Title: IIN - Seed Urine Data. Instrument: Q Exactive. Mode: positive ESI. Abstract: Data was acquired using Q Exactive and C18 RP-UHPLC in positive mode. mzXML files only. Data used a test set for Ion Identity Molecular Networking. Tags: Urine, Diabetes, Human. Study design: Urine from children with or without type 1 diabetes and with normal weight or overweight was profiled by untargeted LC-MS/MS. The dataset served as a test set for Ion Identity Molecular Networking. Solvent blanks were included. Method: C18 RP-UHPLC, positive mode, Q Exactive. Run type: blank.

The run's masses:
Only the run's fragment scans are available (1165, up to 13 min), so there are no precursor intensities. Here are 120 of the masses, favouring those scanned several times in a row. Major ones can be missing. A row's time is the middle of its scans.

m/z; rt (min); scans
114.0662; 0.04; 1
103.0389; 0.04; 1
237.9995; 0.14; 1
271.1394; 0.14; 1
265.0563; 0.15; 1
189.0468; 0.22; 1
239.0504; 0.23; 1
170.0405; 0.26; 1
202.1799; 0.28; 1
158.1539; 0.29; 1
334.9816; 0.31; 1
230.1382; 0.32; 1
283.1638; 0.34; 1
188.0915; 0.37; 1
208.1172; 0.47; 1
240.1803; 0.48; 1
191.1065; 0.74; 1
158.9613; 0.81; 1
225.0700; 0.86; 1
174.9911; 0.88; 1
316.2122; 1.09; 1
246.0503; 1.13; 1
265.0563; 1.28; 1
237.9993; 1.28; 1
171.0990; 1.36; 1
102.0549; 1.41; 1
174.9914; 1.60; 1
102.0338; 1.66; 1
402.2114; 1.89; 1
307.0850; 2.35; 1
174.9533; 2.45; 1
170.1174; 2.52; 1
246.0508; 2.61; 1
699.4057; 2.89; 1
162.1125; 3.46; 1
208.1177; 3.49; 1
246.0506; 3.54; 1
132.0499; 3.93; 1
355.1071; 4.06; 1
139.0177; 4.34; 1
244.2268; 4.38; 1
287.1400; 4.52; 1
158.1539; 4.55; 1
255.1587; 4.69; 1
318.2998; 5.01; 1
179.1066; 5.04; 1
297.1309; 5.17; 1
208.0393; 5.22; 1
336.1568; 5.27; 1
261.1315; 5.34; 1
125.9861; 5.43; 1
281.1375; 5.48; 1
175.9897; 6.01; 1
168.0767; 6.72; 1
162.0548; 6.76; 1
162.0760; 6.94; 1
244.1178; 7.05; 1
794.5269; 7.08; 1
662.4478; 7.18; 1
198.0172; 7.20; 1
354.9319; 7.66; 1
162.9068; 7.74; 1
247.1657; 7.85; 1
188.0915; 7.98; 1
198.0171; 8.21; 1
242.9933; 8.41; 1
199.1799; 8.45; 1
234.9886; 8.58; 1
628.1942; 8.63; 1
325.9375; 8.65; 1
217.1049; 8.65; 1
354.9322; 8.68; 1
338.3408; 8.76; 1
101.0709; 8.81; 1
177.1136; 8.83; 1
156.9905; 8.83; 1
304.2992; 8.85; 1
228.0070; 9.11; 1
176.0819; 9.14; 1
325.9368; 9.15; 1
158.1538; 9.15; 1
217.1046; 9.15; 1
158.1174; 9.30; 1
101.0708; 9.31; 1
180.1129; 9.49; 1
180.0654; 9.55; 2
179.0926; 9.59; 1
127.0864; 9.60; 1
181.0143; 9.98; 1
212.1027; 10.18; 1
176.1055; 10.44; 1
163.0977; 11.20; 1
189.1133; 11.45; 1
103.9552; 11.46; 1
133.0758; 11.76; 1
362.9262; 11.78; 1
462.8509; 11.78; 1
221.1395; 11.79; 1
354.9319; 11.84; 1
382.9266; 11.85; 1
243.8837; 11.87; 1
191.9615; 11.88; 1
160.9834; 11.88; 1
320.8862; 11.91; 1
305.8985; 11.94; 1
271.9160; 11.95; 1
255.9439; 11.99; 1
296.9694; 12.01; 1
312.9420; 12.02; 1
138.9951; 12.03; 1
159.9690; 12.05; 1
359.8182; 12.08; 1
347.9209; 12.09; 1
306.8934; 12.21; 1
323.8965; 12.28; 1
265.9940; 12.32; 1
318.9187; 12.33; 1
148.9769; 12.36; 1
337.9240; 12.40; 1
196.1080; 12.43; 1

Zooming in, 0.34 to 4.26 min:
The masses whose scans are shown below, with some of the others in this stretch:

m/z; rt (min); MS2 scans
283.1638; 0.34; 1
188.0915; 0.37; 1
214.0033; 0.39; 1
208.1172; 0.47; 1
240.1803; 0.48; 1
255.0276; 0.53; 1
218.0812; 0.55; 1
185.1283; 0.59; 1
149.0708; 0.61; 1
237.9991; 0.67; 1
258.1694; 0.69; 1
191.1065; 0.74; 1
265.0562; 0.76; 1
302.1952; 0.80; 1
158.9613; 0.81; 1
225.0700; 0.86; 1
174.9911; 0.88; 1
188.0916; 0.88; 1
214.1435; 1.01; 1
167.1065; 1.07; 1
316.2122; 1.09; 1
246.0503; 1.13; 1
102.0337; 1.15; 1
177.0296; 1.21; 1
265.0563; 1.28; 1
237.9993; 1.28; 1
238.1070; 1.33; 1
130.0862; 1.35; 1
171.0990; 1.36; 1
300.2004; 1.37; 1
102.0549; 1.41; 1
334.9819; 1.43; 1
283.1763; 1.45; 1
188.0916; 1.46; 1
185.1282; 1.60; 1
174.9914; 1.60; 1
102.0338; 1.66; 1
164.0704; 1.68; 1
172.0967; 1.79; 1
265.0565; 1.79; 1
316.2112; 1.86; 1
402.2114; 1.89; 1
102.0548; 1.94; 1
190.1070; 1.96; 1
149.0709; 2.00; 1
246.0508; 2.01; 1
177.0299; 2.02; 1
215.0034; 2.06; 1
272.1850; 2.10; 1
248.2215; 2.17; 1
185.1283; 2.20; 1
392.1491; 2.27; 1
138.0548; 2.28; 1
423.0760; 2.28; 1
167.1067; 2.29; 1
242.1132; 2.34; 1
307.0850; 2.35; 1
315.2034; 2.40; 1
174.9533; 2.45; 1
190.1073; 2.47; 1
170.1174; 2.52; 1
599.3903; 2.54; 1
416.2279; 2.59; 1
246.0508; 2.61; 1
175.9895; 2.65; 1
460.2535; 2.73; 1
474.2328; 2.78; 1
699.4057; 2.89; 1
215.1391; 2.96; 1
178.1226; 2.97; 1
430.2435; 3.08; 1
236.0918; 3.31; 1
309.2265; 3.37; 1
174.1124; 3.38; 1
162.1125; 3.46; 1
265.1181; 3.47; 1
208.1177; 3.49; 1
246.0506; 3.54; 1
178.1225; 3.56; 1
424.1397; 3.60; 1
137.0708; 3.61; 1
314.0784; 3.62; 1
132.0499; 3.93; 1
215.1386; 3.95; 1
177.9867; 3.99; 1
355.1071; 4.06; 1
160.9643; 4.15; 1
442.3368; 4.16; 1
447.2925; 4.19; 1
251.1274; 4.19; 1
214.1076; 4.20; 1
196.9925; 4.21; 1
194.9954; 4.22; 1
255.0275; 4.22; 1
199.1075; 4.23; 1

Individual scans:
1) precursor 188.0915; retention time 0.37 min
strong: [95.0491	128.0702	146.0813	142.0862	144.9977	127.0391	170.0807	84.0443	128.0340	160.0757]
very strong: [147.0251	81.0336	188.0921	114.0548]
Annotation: C8H14NO4+; most likely C8H13NO4 as [M+H]+. No structure assigned.
Annotated peaks:
188.0921 C8H14NO4+ (precursor)
170.0807 C8H12NO3+ (H2O lost)
146.0813 C6H12NO3+ (C2H2O lost)
142.0862 C7H12NO2+ (CH2O2 lost)
128.0702 C6H10NO2+ (C2H4O2 lost)
128.0340 C5H6NO3+ (C3H8O lost)
127.0391 C6H7O3+ (C2H7NO lost)
114.0548 C5H8NO2+ (C3H6O2 lost)
95.0491 C6H7O+ (C2H7NO3 lost)
84.0443 C4H6NO+
81.0336 C5H5O+

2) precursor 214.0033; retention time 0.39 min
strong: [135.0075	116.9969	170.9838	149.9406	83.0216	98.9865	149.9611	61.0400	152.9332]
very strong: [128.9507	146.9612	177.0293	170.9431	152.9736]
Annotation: Reads as inorganic or metal-containing ion.

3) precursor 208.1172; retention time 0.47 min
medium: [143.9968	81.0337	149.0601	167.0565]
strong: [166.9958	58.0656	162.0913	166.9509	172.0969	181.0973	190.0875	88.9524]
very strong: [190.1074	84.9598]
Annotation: C8H18NO5+; most likely C8H17NO5 as [M+H]+. No structure assigned.

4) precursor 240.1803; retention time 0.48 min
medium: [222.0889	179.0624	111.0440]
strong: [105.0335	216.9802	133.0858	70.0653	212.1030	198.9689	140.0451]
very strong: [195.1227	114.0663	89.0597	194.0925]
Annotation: Composition C10H26NO5+; not identified further. A better scan would help confirm this.

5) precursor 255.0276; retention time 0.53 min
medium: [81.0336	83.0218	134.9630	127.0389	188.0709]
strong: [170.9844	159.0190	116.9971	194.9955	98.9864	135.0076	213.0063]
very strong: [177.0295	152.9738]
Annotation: Ranked ion formulas (unconfirmed): C9H8ClN4O3+ 0.18. Low-mass fragments fit 127.0389 C6H7O3+, 81.0336 C5H5O+.

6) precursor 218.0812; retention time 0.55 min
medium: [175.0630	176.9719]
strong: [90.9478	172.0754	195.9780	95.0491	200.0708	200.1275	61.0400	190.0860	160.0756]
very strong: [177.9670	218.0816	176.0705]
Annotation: Best ion formula, uncertain: C12H12NO3+.

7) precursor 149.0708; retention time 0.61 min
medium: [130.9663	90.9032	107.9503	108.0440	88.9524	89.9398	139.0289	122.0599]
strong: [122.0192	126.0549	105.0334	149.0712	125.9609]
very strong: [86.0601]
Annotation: C8H9N2O+; most likely C8H8N2O as [M+H]+. No structure assigned.

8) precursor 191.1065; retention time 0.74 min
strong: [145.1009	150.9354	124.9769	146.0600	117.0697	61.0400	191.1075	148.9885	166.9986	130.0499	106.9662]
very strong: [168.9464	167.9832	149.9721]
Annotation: Composition C12H15O2+; not identified further. Possibly formed in the source. Some main peaks are unassigned, so the spectrum may be mixed.

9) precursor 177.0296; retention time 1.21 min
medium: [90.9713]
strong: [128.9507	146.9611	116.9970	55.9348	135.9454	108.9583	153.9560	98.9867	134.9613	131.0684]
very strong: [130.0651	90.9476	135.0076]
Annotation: No confident match or formula.

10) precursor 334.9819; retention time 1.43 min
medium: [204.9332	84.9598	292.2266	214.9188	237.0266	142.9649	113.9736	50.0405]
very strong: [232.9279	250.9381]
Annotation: Reads as inorganic or metal-containing ion.

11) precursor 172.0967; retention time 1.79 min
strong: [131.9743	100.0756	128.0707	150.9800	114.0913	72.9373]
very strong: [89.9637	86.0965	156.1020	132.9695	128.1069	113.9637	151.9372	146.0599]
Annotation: Best ion formula, uncertain: C8H14NO3+. Some main peaks are unassigned, so the spectrum may be mixed.

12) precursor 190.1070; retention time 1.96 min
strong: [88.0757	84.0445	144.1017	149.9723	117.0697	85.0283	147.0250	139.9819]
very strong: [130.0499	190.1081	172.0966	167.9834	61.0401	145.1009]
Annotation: Composition C8H16NO4+; not identified further.
Annotated peaks:
190.1081 C8H16NO4+ (precursor)
172.0966 C8H14NO3+ (H2O lost)
144.1017 C7H14NO2+ (CH2O2 lost)
130.0499 C5H8NO3+ (C3H8O lost)
88.0757 C4H10NO+
85.0283 C4H5O2+
84.0445 C4H6NO+

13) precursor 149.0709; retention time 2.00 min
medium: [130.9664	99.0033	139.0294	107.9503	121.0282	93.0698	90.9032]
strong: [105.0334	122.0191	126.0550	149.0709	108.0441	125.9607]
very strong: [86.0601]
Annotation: C8H9N2O+; most likely C8H8N2O as [M+H]+. No structure assigned.

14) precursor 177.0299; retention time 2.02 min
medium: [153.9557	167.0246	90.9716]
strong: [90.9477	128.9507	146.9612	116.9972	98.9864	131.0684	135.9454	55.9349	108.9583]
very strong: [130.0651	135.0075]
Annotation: Unassigned.

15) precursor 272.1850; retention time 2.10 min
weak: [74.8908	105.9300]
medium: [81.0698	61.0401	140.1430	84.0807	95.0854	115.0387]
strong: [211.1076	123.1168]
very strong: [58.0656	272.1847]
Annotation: C14H26NO4+; most likely C14H25NO4 as [M+H]+. No structure assigned. Likely class: Fatty Acyls.
Annotated peaks:
272.1847 C14H26NO4+ (precursor)
140.1430 C9H18N+
123.1168 C9H15+
115.0387 C5H7O3+
95.0854 C7H11+
84.0807 C5H10N+
81.0698 C6H9+
58.0656 C3H8N+
Structure candidates for C14H25NO4 [M+H]+, most likely first:
COC(=O)CCC(=O)OC1CC(C)(C)NC(C)(C)C1 0.25
CC1(C)CC(OC(=O)CCCC(=O)O)CC(C)(C)N1 0.23
CC(CC(=O)OC1CC(C)(C)NC(C)(C)C1)C(=O)O 0.04
none of these 0.48

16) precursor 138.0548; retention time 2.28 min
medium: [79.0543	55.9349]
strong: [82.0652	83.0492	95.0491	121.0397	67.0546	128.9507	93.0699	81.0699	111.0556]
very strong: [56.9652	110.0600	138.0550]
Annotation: Composition C7H8NO2+; not identified further.
Annotated peaks:
138.0550 C7H8NO2+ (precursor)
110.0600 C6H8NO+ (CO lost)
95.0491 C6H7O+ (HNCO lost)
83.0492 C5H7O+ (C2HNO lost)
82.0652 C5H8N+ (C2O2 lost)
79.0543 C6H7+ (CHNO2 lost)
67.0546 C5H7+ (C2HNO2 lost)

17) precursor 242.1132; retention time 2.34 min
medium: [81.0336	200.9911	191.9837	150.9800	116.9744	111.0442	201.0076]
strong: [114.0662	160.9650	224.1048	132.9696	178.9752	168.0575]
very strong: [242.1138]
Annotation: Low-mass fragments fit 114.0662 C4H8N3O+, 111.0442 C6H7O2+, 81.0336 C5H5O+.

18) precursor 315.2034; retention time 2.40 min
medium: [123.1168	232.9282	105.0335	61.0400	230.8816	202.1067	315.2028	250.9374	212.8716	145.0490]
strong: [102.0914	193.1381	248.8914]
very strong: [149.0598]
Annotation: Low-mass fragments fit 123.1168 C9H15+, 102.0914 C5H12NO+.

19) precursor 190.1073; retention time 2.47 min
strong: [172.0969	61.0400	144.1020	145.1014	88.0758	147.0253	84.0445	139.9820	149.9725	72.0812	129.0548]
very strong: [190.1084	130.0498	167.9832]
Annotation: Composition C8H16NO4+; not identified further.
Annotated peaks:
190.1084 C8H16NO4+ (precursor)
172.0969 C8H14NO3+ (H2O lost)
144.1020 C7H14NO2+ (CH2O2 lost)
130.0498 C5H8NO3+ (C3H8O lost)
129.0548 C6H9O3+ (C2H7NO lost)
88.0758 C4H10NO+
84.0445 C4H6NO+
72.0812 C4H10N+

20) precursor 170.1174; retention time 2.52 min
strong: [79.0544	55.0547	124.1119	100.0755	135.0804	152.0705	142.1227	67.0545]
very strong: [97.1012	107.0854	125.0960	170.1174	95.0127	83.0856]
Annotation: Composition C9H16NO2+; not identified further.
Annotated peaks:
170.1174 C9H16NO2+ (precursor)
142.1227 C8H16NO+ (CO lost)
135.0804 C9H11O+ (H2O + NH3 lost)
125.0960 C8H13O+ (CH3NO lost)
124.1119 C8H14N+ (CH2O2 lost)
107.0854 C8H11+ (CH5NO2 lost)
100.0755 C5H10NO+ (C4H6O lost)
97.1012 C7H13+ (C2H3NO2 lost)
83.0856 C6H11+ (C3H5NO2 lost)
79.0544 C6H7+ (C3H9NO2 lost)
67.0545 C5H7+
55.0547 C4H7+

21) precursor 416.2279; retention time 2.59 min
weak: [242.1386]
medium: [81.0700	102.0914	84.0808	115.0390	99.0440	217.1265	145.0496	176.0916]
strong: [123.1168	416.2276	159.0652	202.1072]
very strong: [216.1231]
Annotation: C20H34NO8+; most likely C20H33NO8 as [M+H]+. No structure assigned.
Annotated peaks:
416.2276 C20H34NO8+ (precursor)
216.1231 C10H18NO4+
202.1072 C9H16NO4+
176.0916 C7H14NO4+
159.0652 C7H11O4+
145.0496 C6H9O4+
123.1168 C9H15+
115.0390 C5H7O3+
102.0914 C5H12NO+
99.0440 C5H7O2+
84.0808 C5H10N+
81.0700 C6H9+

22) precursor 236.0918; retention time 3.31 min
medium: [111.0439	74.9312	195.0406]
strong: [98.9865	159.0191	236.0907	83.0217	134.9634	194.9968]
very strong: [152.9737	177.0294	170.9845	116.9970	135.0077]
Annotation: Reads as calcium adduct ion (CaC6H18N3O4+).

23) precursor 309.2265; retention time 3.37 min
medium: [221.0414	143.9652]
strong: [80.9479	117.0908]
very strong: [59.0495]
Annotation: Likely PPG (5), CC(O)COC(C)COC(C)COC(C)COC(C)CO (C15H32O6, [M+H]+). Likely class: Organooxygen compounds.
Annotated peaks:
117.0908 C6H13O2+
59.0495 C3H7O+
Structure candidates for C15H32O6 [M+H]+, most likely first:
PPG (5), CC(O)COC(C)COC(C)COC(C)COC(C)CO 0.72
CC(O)COC(C)COCC(C)OCC(C)OCC(C)O 0.11
CC(O)COCC(C)OC(C)COCC(C)OC(C)CO 0.04
none of these 0.13

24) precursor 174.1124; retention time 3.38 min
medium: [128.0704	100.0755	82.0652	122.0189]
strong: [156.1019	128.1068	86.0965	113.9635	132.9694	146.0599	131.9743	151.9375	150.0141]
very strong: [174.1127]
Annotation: C8H16NO3+; most likely C8H15NO3 as [M+H]+. No structure assigned.
Annotated peaks:
174.1127 C8H16NO3+ (precursor)
156.1019 C8H14NO2+ (H2O lost)
128.1068 C7H14NO+ (CH2O2 lost)
128.0704 C6H10NO2+ (C2H6O lost)
100.0755 C5H10NO+ (C3H6O2 lost)
86.0965 C5H12N+ (C3H4O3 lost)
82.0652 C5H8N+ (C3H8O3 lost)
Structure candidates for C8H15NO3 [M+H]+, most likely first:
N-acetyl-l-leucine, CC(=O)NC(CC(C)C)C(=O)O 0.12
N-Acetyl-allo-isoleucine, CCC(C)C(NC(C)=O)C(=O)O 0.04
N-acetyl-d-norleucine, CCCCC(NC(C)=O)C(=O)O 0.04
none of these 0.80

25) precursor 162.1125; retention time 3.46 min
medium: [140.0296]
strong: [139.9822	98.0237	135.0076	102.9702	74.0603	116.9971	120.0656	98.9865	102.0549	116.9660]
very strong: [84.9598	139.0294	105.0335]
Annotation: Best ion formula, uncertain: C7H16NO3+. Some main peaks are unassigned, so the spectrum may be mixed.

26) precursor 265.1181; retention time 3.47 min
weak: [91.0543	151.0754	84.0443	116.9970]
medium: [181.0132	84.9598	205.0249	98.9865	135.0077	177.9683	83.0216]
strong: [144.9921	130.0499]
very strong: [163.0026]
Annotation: [M+H]+ of C13H16N2O4; best candidate, uncertain: Phenylacetylglutamine, NC(=O)CCC(NC(=O)Cc1ccccc1)C(=O)O. This spectrum alone may not be enough to confirm it.
Annotated peaks:
130.0499 C5H8NO3+
Structure candidates for C13H16N2O4 [M+H]+, most likely first:
Phenylacetylglutamine, NC(=O)CCC(NC(=O)Cc1ccccc1)C(=O)O 0.60
none of these 0.40

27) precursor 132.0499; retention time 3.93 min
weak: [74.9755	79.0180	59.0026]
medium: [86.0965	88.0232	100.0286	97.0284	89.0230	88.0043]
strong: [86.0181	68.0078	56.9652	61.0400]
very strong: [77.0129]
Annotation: Unassigned.

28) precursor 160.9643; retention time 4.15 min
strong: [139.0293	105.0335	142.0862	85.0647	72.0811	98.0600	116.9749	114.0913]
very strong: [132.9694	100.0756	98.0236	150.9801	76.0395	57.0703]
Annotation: Losses from the precursor: CO to 132.9694, CO2 to 116.9749.

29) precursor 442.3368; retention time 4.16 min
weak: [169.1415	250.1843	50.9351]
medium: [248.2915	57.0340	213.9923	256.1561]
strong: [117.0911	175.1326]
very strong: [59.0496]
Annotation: Likely PPG (7), CC(O)COC(C)COC(C)COC(C)COC(C)COC(C)COC(C)CO (C21H44O8, [M+NH4]+).
Annotated peaks:
175.1326 C9H19O3+
117.0911 C6H13O2+
59.0496 C3H7O+
57.0340 C3H5O+
Structure candidates for C21H44O8 [M+NH4]+, most likely first:
PPG (7), CC(O)COC(C)COC(C)COC(C)COC(C)COC(C)COC(C)CO 0.84
CC(O)COCC(C)OCC(C)OCC(C)OCC(C)OCC(C)OCC(C)O 0.03
none of these 0.13

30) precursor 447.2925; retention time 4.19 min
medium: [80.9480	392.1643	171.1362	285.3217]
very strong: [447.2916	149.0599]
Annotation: Elutes with scan 29, and the two masses fit one molecule, C21H44O8, as [M+NH4]+ there and [M+Na]+ here. Likely PPG (7), CC(O)COC(C)COC(C)COC(C)COC(C)COC(C)COC(C)CO (C21H44O8, [M+Na]+). Likely class: Organooxygen compounds. This ion alone may not settle the call.
Annotated peaks:
447.2916 C21H44NaO8+ (precursor)
149.0599 C9H9O2+

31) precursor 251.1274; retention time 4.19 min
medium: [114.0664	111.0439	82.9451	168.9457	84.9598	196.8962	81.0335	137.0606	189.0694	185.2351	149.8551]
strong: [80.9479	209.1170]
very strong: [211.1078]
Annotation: Composition C14H19O4+; not identified further. A better scan would help confirm this. Some main peaks are unassigned, so the spectrum may be mixed.

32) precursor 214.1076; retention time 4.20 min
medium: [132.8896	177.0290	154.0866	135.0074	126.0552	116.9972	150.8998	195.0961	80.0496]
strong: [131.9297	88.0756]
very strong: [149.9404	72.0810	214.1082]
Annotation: Best ion formula, uncertain: C10H16NO4+. A better scan would help confirm this.

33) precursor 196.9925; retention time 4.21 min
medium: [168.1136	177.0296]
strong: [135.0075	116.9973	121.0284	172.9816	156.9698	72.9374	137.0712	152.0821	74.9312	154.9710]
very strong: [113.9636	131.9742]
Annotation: Reads as inorganic or metal-containing ion.

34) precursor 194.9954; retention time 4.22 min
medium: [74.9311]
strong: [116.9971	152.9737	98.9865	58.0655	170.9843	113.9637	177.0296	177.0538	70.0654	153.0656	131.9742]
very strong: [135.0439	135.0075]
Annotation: Reads as calcium adduct ion (CaC2H8N4O2Cl+).

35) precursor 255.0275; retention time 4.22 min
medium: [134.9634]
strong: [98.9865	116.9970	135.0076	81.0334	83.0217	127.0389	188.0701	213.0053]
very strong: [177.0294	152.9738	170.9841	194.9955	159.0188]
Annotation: Ranked ion formulas (unconfirmed): C9H8ClN4O3+ 0.18. Low-mass fragments fit 127.0389 C6H7O3+, 81.0334 C5H5O+.

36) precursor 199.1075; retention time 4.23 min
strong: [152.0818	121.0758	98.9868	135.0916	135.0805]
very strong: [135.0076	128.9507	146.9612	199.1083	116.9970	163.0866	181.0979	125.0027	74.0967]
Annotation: Best ion formula, uncertain: C9H15N2O3+. This ion alone may not settle the call. Some main peaks are unassigned, so the spectrum may be mixed.

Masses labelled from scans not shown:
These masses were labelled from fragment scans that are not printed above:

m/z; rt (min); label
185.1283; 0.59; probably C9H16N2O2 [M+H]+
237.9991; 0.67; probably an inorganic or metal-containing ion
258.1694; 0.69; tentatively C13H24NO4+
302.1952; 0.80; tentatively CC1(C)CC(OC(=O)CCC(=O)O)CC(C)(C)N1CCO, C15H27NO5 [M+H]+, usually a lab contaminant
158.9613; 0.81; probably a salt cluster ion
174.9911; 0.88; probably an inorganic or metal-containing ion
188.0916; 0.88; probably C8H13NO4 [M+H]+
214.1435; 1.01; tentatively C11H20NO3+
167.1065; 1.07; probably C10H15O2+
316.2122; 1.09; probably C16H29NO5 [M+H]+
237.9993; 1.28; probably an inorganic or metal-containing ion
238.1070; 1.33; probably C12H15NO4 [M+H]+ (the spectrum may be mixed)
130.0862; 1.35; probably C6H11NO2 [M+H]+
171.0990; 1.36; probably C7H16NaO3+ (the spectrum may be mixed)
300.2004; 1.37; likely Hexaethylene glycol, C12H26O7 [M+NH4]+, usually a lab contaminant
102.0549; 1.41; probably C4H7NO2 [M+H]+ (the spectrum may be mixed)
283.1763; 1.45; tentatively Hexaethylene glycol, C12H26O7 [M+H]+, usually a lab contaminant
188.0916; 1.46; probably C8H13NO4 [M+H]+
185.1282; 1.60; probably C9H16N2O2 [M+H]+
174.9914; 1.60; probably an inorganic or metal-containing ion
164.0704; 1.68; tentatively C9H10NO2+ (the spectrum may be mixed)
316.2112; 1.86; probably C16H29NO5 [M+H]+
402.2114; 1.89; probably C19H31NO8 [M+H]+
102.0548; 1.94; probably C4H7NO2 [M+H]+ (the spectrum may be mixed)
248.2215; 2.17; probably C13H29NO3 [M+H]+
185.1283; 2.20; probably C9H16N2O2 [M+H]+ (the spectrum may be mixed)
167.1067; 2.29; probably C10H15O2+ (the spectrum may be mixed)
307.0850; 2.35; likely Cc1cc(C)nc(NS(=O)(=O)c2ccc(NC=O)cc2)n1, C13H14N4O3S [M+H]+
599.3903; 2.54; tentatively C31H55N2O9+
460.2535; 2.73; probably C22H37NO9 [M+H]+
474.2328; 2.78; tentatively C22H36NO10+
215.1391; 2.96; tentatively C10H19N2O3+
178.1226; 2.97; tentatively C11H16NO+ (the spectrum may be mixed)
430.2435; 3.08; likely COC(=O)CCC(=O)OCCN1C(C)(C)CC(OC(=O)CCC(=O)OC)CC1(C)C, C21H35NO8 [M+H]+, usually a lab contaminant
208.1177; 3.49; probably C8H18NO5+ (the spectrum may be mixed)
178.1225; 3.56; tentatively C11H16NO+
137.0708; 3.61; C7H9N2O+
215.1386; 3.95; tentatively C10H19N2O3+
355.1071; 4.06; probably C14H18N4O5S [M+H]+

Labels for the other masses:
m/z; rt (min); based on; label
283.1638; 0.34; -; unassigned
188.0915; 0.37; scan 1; probably C8H13NO4 [M+H]+
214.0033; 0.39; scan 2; probably an inorganic or metal-containing ion
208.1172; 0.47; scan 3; probably C8H17NO5 [M+H]+
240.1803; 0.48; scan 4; probably C10H26NO5+
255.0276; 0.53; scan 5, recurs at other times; unassigned (perhaps background, or a peak's tail)
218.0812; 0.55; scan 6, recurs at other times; tentatively C12H12NO3+ (perhaps background, or a peak's tail)
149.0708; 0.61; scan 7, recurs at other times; probably C8H8N2O [M+H]+ (perhaps background, or a peak's tail)
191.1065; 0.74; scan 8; probably C12H15O2+ (the spectrum may be mixed)
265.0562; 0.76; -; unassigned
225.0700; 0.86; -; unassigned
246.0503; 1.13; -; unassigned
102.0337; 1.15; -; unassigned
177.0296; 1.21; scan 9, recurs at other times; unassigned (perhaps background, or a peak's tail)
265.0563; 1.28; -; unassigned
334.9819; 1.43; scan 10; probably an inorganic or metal-containing ion
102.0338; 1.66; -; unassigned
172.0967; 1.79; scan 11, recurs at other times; tentatively C8H14NO3+ (the spectrum may be mixed) (perhaps background, or a peak's tail)
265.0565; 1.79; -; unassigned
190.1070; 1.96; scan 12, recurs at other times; C8H16NO4+ (perhaps background, or a peak's tail)
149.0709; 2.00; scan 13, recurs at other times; probably C8H8N2O [M+H]+ (perhaps background, or a peak's tail)
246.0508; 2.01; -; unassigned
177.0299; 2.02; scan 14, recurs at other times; unassigned (perhaps background, or a peak's tail)
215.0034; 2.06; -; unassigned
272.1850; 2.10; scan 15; probably C14H25NO4 [M+H]+
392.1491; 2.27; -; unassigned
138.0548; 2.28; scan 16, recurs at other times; C7H8NO2+ (perhaps background, or a peak's tail)
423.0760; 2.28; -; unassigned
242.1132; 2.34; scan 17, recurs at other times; unassigned (perhaps background, or a peak's tail)
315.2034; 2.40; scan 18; unassigned
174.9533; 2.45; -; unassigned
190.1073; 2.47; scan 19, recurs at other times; C8H16NO4+ (perhaps background, or a peak's tail)
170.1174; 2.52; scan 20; C9H16NO2+
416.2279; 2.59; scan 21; probably C20H33NO8 [M+H]+
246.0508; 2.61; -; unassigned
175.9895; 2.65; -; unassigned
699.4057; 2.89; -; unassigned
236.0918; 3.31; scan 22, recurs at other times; probably a calcium adduct ion (perhaps background, or a peak's tail)
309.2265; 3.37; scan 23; likely PPG (5), C15H32O6 [M+H]+, usually a lab contaminant
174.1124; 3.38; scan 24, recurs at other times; probably C8H15NO3 [M+H]+ (perhaps background, or a peak's tail)
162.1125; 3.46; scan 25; tentatively C7H16NO3+ (the spectrum may be mixed)
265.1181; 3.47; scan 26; tentatively Phenylacetylglutamine, C13H16N2O4 [M+H]+
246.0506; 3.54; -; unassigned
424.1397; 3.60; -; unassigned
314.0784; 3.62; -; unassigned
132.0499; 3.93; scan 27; unassigned
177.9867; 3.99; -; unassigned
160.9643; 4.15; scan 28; unassigned
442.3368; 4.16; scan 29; likely PPG (7), C21H44O8 [M+NH4]+, usually a lab contaminant
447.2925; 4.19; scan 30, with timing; probably [M+Na]+ of the molecule that gives 442.3368 (likely PPG (7)), usually a lab contaminant
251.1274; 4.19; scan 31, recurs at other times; probably C14H19O4+ (the spectrum may be mixed) (perhaps background, or a peak's tail)
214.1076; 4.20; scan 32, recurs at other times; tentatively C10H16NO4+ (perhaps background, or a peak's tail)
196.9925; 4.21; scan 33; probably an inorganic or metal-containing ion
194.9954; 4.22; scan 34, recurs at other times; probably a calcium adduct ion (perhaps background, or a peak's tail)
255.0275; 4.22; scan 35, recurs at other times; unassigned (perhaps background, or a peak's tail)
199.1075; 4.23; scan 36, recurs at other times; tentatively C9H15N2O3+ (the spectrum may be mixed) (perhaps background, or a peak's tail)

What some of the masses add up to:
- At 4.16 min, 2 masses probably come from one molecule, likely PPG (7) (C21H44O8), usually a lab contaminant: 442.3368 [M+NH4]+ and 447.2925 [M+Na]+.